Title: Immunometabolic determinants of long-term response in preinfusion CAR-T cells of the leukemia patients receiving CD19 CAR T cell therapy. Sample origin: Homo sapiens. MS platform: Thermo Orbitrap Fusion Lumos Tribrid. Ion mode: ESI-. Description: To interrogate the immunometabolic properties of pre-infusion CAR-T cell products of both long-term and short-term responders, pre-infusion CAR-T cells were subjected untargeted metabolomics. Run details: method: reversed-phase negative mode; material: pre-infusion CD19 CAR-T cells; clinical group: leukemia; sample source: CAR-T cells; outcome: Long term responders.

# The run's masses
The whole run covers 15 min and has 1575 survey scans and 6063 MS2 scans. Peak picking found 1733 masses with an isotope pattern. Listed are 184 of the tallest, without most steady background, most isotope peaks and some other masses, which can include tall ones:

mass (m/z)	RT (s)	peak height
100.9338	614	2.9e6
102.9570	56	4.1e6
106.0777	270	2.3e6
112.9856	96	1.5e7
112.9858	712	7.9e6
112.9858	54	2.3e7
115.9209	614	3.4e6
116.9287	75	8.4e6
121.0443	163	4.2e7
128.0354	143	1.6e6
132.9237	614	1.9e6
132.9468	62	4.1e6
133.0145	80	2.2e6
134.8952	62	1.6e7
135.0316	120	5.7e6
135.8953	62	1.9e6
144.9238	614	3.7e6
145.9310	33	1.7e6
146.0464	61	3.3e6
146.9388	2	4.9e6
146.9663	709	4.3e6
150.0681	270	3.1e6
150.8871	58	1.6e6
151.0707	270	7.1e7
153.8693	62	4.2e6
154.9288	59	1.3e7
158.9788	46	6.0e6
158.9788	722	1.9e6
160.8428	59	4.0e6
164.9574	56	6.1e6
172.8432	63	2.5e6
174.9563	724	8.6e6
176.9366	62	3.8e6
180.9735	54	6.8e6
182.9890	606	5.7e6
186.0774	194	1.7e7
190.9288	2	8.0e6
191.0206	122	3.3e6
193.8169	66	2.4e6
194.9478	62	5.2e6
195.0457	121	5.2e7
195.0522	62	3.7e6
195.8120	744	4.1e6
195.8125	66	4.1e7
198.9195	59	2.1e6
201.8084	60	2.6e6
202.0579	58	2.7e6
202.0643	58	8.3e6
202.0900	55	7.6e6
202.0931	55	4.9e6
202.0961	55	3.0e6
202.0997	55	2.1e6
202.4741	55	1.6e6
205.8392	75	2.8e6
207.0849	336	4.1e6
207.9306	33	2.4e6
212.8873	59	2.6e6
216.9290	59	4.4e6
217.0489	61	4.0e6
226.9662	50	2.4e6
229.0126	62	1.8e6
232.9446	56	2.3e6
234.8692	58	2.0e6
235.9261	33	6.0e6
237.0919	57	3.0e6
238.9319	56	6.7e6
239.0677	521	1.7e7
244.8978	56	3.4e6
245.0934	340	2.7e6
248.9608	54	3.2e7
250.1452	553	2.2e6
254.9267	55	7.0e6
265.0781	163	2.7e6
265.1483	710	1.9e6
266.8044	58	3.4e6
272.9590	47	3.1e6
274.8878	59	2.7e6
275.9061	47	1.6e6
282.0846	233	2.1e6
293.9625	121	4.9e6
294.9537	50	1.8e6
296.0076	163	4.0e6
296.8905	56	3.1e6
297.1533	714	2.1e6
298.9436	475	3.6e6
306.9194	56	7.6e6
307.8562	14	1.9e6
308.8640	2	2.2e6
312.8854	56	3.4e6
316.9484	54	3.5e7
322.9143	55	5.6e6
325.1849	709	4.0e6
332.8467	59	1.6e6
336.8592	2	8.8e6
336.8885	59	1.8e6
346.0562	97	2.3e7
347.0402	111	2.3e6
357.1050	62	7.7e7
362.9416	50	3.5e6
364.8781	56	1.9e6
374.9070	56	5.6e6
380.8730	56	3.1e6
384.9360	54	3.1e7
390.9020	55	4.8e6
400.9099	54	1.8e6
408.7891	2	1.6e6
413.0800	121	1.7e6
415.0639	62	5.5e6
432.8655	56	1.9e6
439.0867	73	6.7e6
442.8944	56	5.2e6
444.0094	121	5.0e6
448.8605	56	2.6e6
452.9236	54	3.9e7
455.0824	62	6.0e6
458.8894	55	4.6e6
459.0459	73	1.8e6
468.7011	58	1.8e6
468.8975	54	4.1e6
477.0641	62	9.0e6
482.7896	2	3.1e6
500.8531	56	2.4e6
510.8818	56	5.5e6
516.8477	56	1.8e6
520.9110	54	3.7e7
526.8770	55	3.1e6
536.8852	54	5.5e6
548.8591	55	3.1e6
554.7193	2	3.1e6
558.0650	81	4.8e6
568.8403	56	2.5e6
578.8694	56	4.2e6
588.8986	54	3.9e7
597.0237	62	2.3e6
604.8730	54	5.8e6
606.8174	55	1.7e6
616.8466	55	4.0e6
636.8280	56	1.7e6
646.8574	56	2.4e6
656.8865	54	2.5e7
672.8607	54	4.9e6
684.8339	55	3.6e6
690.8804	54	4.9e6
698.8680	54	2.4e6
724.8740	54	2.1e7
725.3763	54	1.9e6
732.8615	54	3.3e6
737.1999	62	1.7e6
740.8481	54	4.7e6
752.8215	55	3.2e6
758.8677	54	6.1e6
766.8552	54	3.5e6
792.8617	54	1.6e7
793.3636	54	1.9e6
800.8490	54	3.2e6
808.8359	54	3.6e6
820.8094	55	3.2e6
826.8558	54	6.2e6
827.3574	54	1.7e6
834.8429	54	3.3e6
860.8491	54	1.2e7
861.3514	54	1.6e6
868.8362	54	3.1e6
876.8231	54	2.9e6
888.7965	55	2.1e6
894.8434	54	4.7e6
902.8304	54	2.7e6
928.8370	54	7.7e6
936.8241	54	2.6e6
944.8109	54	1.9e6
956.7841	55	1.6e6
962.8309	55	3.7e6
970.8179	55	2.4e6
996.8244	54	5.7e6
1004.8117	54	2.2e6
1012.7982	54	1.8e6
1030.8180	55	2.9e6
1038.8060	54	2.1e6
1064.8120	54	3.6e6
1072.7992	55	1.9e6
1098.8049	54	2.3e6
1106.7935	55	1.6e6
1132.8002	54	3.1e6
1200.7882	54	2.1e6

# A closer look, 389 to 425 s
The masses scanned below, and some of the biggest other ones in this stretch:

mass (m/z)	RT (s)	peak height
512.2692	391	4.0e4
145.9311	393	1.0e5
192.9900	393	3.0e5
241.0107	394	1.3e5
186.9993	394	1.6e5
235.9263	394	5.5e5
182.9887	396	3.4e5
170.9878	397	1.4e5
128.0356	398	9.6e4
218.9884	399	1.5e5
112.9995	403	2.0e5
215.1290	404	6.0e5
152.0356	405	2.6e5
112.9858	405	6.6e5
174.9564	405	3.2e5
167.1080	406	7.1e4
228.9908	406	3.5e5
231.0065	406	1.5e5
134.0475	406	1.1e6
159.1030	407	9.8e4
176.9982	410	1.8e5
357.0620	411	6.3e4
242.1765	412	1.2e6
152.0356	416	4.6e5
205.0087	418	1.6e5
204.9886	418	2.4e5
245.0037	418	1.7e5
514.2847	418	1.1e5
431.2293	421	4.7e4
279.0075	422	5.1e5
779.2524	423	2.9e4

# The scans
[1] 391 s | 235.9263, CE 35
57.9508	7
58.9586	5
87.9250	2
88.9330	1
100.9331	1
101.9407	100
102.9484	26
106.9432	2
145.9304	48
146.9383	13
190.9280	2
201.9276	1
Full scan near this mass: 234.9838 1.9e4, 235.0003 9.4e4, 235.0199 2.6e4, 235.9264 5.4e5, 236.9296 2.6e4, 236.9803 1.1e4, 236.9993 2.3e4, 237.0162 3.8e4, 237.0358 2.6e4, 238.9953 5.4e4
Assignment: Likely inorganic or metal-containing ion.

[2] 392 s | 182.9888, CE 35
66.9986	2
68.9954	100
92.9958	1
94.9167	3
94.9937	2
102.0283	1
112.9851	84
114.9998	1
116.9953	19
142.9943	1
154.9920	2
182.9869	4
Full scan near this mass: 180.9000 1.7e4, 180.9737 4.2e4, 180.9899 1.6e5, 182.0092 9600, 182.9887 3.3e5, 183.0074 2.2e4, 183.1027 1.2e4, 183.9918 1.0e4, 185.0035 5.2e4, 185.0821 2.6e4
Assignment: Ion formula C3HF6O2-; adduct and structure open. Likely class: Organooxygen compounds.
Annotated peaks: m/z 68.9954 CF3- | m/z 112.9851 C2F3O2- | m/z 182.9869 C3HF6O2- (precursor)

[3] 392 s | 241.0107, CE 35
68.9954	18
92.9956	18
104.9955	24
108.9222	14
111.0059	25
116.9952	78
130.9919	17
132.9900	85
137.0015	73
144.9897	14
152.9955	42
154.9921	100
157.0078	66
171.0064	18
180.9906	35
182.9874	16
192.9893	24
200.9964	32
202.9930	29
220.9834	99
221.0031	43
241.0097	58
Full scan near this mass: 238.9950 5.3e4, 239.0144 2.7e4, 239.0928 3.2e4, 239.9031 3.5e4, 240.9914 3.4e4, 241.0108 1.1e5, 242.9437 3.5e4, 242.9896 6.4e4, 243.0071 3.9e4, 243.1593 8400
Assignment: Ion formula C6H4F7O2-; adduct and structure open.
Annotated peaks: m/z 68.9954 CF3- | m/z 92.9956 C3F3- | m/z 104.9955 C4F3- | m/z 111.0059 C3H2F3O- | m/z 116.9952 C5F3- | m/z 137.0015 C5HF4- | m/z 152.9955 C5HF4O- | m/z 154.9921 C5F5- | m/z 157.0078 C5H2F5- | m/z 171.0064 C5H3F4O2- | m/z 182.9874 C3HF6O2- | m/z 192.9893 C5F7- | m/z 202.9930 C6HF6O- | m/z 221.0031 C6H3F6O2- | m/z 241.0097 C6H4F7O2- (precursor)

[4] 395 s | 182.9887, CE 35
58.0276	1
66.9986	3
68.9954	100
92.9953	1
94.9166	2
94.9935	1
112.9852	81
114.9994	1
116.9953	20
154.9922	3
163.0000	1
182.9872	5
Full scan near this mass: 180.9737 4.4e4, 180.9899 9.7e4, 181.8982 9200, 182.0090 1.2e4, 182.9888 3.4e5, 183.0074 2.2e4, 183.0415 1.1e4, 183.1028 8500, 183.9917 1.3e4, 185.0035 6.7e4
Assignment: Ion formula C3HF6O2-; adduct and structure open. Likely class: Organooxygen compounds.
Annotated peaks: m/z 68.9954 CF3- | m/z 112.9852 C2F3O2- | m/z 182.9872 C3HF6O2- (precursor)

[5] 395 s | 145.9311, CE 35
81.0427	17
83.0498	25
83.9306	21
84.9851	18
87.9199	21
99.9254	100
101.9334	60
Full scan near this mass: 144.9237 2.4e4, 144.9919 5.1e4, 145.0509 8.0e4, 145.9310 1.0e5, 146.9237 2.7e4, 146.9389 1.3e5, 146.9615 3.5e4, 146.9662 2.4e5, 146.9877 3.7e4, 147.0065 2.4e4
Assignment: Likely inorganic or metal-containing ion.

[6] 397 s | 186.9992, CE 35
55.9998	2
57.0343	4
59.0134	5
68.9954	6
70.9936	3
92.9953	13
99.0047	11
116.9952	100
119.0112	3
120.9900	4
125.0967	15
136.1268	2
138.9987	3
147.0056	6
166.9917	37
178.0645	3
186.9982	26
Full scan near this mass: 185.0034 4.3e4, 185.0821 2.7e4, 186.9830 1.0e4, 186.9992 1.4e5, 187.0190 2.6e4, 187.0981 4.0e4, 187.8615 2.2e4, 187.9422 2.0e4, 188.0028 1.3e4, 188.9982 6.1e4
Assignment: C6HF6-; most likely C6H2F6 as [M-H]-. No structure assigned.
Annotated peaks: m/z 68.9954 CF3- | m/z 92.9953 C3F3- | m/z 99.0047 C5HF2- | m/z 116.9952 C5F3- | m/z 166.9917 C6F5- | m/z 186.9982 C6HF6- (precursor)
Structure candidates for C6H2F6 [M-H]-, most likely first: FC(F)(F)C#CC=CC(F)(F)F (in silico), p=0.12 | not listed, p=0.88

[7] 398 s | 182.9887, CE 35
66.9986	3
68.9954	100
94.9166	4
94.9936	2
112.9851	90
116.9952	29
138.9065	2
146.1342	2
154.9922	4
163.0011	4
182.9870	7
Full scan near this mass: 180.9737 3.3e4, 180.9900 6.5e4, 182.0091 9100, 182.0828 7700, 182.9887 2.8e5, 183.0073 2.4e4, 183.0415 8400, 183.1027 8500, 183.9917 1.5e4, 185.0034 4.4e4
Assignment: Ion formula C3HF6O2-; adduct and structure open. Likely class: Organooxygen compounds.
Annotated peaks: m/z 68.9954 CF3- | m/z 112.9851 C2F3O2- | m/z 182.9870 C3HF6O2- (precursor)

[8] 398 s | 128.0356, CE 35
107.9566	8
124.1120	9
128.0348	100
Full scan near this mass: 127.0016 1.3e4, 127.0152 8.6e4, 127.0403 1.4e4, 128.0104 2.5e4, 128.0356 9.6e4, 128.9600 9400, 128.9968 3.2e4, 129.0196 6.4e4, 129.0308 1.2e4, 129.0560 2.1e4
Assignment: Ion formula C5H6NO3-; adduct and structure open. This scan alone may not settle the call.

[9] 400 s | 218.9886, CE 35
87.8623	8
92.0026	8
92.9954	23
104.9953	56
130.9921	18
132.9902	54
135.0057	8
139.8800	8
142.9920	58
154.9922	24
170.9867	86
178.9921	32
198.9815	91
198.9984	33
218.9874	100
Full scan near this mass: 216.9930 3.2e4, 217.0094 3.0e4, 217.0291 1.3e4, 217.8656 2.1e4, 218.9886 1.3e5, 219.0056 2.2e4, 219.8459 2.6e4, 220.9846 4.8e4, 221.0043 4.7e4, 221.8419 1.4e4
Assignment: Ion formula probably C6HF6O2-.
Annotated peaks: m/z 92.9954 C3F3- | m/z 104.9953 C4F3- | m/z 130.9921 C3F5- | m/z 132.9902 C5F3O- | m/z 142.9920 C4F5- | m/z 154.9922 C5F5- | m/z 170.9867 C5F5O- | m/z 198.9815 C6F5O2- | m/z 218.9874 C6HF6O2- (precursor)
Structure candidates for C6H2F6O2 [M-H]-, most likely first: 4,4,5,5,6,6-hexafluorocyclohexane-1,3-dione, O=C1CC(=O)C(F)(F)C(F)(F)C1(F)F, p=0.08 | OC1=C(F)C(F)(F)C(F)(F)C(O)=C1F (in silico), p=0.04 | not listed, p=0.88

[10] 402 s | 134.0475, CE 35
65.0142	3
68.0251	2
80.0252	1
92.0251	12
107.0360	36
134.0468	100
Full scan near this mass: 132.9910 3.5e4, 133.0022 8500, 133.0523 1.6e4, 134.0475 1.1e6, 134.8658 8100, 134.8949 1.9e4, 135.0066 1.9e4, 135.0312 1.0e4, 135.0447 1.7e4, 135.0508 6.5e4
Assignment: C5H5N5, seen as [M-H]-. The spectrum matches Adenine, Nc1ncnc2[nH]cnc12 (MSI level 2). Belongs to Organoheterocyclic compounds / Imidazopyrimidines.
Annotated peaks: m/z 65.0142 C3HN2- | m/z 80.0252 C3H2N3- | m/z 92.0251 C4H2N3- | m/z 107.0360 C4H3N4- | m/z 134.0468 C5H4N5- (precursor)

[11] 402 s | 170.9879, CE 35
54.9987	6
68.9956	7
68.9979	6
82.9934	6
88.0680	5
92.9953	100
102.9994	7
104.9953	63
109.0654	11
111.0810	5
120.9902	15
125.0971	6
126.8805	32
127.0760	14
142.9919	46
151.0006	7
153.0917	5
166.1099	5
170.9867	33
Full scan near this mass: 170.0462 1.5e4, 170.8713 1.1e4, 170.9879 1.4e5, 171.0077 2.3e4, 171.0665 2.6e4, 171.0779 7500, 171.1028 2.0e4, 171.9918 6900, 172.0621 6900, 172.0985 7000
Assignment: Ion formula probably C5F5O-.
Annotated peaks: m/z 54.9987 C3F- | m/z 68.9956 CF3- | m/z 82.9934 C4FO- | m/z 92.9953 C3F3- | m/z 104.9953 C4F3- | m/z 120.9902 C4F3O- | m/z 142.9919 C4F5- | m/z 170.9867 C5F5O- (precursor)
Structure candidates for C5HF5O [M-H]-, most likely first: 3,4,4,5,5-pentafluorocyclopent-2-en-1-one, O=C1C=C(F)C(F)(F)C1(F)F, p=0.07 | 2,3,4,5,6-pentafluoro-2H-pyran, FC1=C(F)C(F)=C(F)C(F)O1, p=0.04 | O=C1C(F)=CC(F)(F)C1(F)F (in silico), p=0.04 | not listed, p=0.85

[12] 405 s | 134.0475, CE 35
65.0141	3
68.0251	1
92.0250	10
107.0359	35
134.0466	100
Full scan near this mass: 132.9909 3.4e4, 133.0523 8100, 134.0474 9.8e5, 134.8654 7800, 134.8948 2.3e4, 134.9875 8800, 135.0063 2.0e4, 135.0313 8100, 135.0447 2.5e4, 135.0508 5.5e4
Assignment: Best structure, with high confidence: Adenine, Nc1nc[nH]c2ncnc1-2 (C5H5N5, [M-H]-).
Annotated peaks: m/z 65.0141 C3HN2- | m/z 92.0250 C4H2N3- | m/z 107.0359 C4H3N4- | m/z 134.0466 C5H4N5- (precursor)
Structure candidates for C5H5N5 [M-H]-, most likely first: Adenine, Nc1nc[nH]c2ncnc1-2, p=0.95 | not listed, p=0.05

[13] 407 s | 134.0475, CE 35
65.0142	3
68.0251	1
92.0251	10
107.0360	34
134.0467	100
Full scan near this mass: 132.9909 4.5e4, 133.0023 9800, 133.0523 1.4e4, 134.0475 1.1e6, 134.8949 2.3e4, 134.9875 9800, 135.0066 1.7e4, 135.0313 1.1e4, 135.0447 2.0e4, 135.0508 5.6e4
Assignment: Best structure, with high confidence: Adenine, Nc1nc[nH]c2ncnc1-2 (C5H5N5, [M-H]-).
Annotated peaks: m/z 65.0142 C3HN2- | m/z 92.0251 C4H2N3- | m/z 107.0360 C4H3N4- | m/z 134.0467 C5H4N5- (precursor)
Structure candidates for C5H5N5 [M-H]-, most likely first: Adenine, Nc1nc[nH]c2ncnc1-2, p=0.95 | not listed, p=0.05

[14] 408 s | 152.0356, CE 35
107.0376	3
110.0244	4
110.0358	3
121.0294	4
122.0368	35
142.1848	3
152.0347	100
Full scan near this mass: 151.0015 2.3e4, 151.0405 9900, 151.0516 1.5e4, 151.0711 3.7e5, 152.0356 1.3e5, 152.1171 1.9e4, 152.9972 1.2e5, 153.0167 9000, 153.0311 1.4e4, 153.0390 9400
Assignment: C7H6NO3-; most likely C7H7NO3 as [M-H]-. No structure assigned.

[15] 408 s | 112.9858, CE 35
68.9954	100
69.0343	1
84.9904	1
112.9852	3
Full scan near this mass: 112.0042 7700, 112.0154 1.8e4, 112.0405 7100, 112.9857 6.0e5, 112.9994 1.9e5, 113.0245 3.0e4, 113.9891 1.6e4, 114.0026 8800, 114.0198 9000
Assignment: C2F3O2-; most likely C2HF3O2 as [M-H]-. No structure assigned. Likely class: Carboxylic acids and derivatives.
Annotated peaks: m/z 68.9954 CF3- | m/z 112.9852 C2F3O2- (precursor)
Structure candidates for C2HF3O2 [M-H]-, most likely first: Trifluoroacetic acid, O=C(O)C(F)(F)F, p=0.52 | not listed, p=0.48

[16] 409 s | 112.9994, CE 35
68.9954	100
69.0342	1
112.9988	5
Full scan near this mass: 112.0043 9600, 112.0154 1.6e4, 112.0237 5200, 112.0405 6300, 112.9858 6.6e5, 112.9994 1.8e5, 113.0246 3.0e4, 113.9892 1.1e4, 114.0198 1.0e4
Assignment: Ion formula C3HN2O3-; adduct and structure open. Much of the strong signal is not assigned to this ion. The spectrum may be mixed.

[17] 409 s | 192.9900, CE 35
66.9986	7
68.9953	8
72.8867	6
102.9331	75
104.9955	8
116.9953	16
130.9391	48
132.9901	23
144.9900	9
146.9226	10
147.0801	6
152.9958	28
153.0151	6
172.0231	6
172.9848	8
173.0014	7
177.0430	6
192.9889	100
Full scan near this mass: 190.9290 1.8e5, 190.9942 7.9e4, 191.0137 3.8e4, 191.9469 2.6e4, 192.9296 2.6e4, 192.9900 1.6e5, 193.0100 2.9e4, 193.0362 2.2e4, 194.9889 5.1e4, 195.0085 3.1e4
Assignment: Likely inorganic or metal-containing ion. This scan alone may not settle the call.

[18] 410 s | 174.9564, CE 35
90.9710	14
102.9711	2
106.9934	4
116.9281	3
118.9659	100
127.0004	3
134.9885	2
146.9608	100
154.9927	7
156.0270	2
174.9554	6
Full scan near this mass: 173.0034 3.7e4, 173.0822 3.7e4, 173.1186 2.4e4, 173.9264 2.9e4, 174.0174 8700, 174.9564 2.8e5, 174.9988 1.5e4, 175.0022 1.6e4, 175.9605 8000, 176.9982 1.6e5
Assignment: Likely calcium adduct ion: CaC3H3O6-.

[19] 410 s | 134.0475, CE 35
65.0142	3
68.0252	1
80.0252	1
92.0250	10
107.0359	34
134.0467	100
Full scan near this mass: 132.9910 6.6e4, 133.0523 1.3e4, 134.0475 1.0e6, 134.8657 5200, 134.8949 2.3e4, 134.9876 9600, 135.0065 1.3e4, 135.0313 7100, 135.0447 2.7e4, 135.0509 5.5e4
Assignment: [M-H]-, C5H5N5, Nc1ncnc2[nH]cnc12, Adenine [level 2]. Compound class: Organoheterocyclic compounds / Imidazopyrimidines.
Annotated peaks: m/z 65.0142 C3HN2- | m/z 80.0252 C3H2N3- | m/z 92.0250 C4H2N3- | m/z 107.0359 C4H3N4- | m/z 134.0467 C5H4N5- (precursor)

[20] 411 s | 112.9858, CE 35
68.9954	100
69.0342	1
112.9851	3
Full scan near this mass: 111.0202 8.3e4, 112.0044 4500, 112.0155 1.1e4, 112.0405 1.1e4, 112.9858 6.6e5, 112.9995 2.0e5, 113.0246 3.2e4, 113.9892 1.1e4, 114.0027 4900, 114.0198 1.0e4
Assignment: Likely Trifluoroacetic acid, O=C(O)C(F)(F)F (C2HF3O2, [M-H]-). Likely class: Carboxylic acids and derivatives. This scan alone may not settle the call.
Annotated peaks: m/z 68.9954 CF3- | m/z 112.9851 C2F3O2- (precursor)
Structure candidates for C2HF3O2 [M-H]-, most likely first: Trifluoroacetic acid, O=C(O)C(F)(F)F, p=0.77 | not listed, p=0.23

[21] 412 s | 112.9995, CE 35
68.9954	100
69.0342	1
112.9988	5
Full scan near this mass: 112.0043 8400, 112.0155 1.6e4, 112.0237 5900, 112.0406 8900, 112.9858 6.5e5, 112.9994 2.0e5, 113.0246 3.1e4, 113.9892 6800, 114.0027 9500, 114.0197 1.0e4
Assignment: Ion formula C3HN2O3-; adduct and structure open. Much of the strong signal is not assigned to this ion. The spectrum may be mixed.

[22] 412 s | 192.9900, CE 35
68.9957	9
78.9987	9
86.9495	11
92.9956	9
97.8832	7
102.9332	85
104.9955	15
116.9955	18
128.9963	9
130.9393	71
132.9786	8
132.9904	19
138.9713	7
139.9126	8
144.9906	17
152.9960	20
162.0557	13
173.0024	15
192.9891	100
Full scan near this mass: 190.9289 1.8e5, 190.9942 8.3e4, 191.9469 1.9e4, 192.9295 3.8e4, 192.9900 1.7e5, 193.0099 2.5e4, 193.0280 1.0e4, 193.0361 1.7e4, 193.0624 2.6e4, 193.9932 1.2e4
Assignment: Likely inorganic or metal-containing ion. This scan alone may not settle the call.

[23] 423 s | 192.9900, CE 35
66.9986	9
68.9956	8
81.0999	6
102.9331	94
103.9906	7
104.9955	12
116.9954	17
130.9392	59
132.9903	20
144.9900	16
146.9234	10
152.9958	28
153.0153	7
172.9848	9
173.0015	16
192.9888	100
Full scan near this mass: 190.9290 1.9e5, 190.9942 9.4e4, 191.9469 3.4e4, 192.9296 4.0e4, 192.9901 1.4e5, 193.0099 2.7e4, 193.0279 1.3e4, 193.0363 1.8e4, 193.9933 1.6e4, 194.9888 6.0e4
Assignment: Ion formula probably C5F7-. Another ion of the same compound would help confirm this. Much of the strong signal is not assigned to this ion.

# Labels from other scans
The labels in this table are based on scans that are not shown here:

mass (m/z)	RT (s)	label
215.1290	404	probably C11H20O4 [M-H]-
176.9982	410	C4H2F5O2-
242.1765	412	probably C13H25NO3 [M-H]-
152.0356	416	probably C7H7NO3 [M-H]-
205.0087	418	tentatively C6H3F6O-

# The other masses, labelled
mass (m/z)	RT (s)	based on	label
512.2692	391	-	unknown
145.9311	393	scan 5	probably an inorganic or metal-containing ion
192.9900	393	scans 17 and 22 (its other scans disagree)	probably an inorganic or metal-containing ion
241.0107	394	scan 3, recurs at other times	C6H4F7O2- (perhaps background, or a peak's tail)
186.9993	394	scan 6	probably C6H2F6 [M-H]-
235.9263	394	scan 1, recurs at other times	probably an inorganic or metal-containing ion (perhaps background, or a peak's tail)
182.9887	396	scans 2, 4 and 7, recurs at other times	C3HF6O2- (perhaps background, or a peak's tail)
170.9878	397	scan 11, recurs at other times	tentatively C5F5O- (perhaps background, or a peak's tail)
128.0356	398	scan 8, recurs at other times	probably C5H6NO3- (perhaps background, or a peak's tail)
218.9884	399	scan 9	tentatively C6HF6O2-
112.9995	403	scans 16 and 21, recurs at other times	probably C3HN2O3- (the spectrum may be mixed) (perhaps background, or a peak's tail)
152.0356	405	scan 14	probably C7H7NO3 [M-H]-
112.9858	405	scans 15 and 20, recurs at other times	likely Trifluoroacetic acid, C2HF3O2 [M-H]-, usually a lab contaminant (perhaps background, or a peak's tail)
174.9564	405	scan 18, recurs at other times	probably a calcium adduct ion (perhaps background, or a peak's tail)
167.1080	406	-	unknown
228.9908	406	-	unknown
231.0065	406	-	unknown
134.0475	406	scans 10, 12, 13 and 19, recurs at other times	putatively Adenine, C5H5N5 [M-H]- (perhaps background, or a peak's tail)
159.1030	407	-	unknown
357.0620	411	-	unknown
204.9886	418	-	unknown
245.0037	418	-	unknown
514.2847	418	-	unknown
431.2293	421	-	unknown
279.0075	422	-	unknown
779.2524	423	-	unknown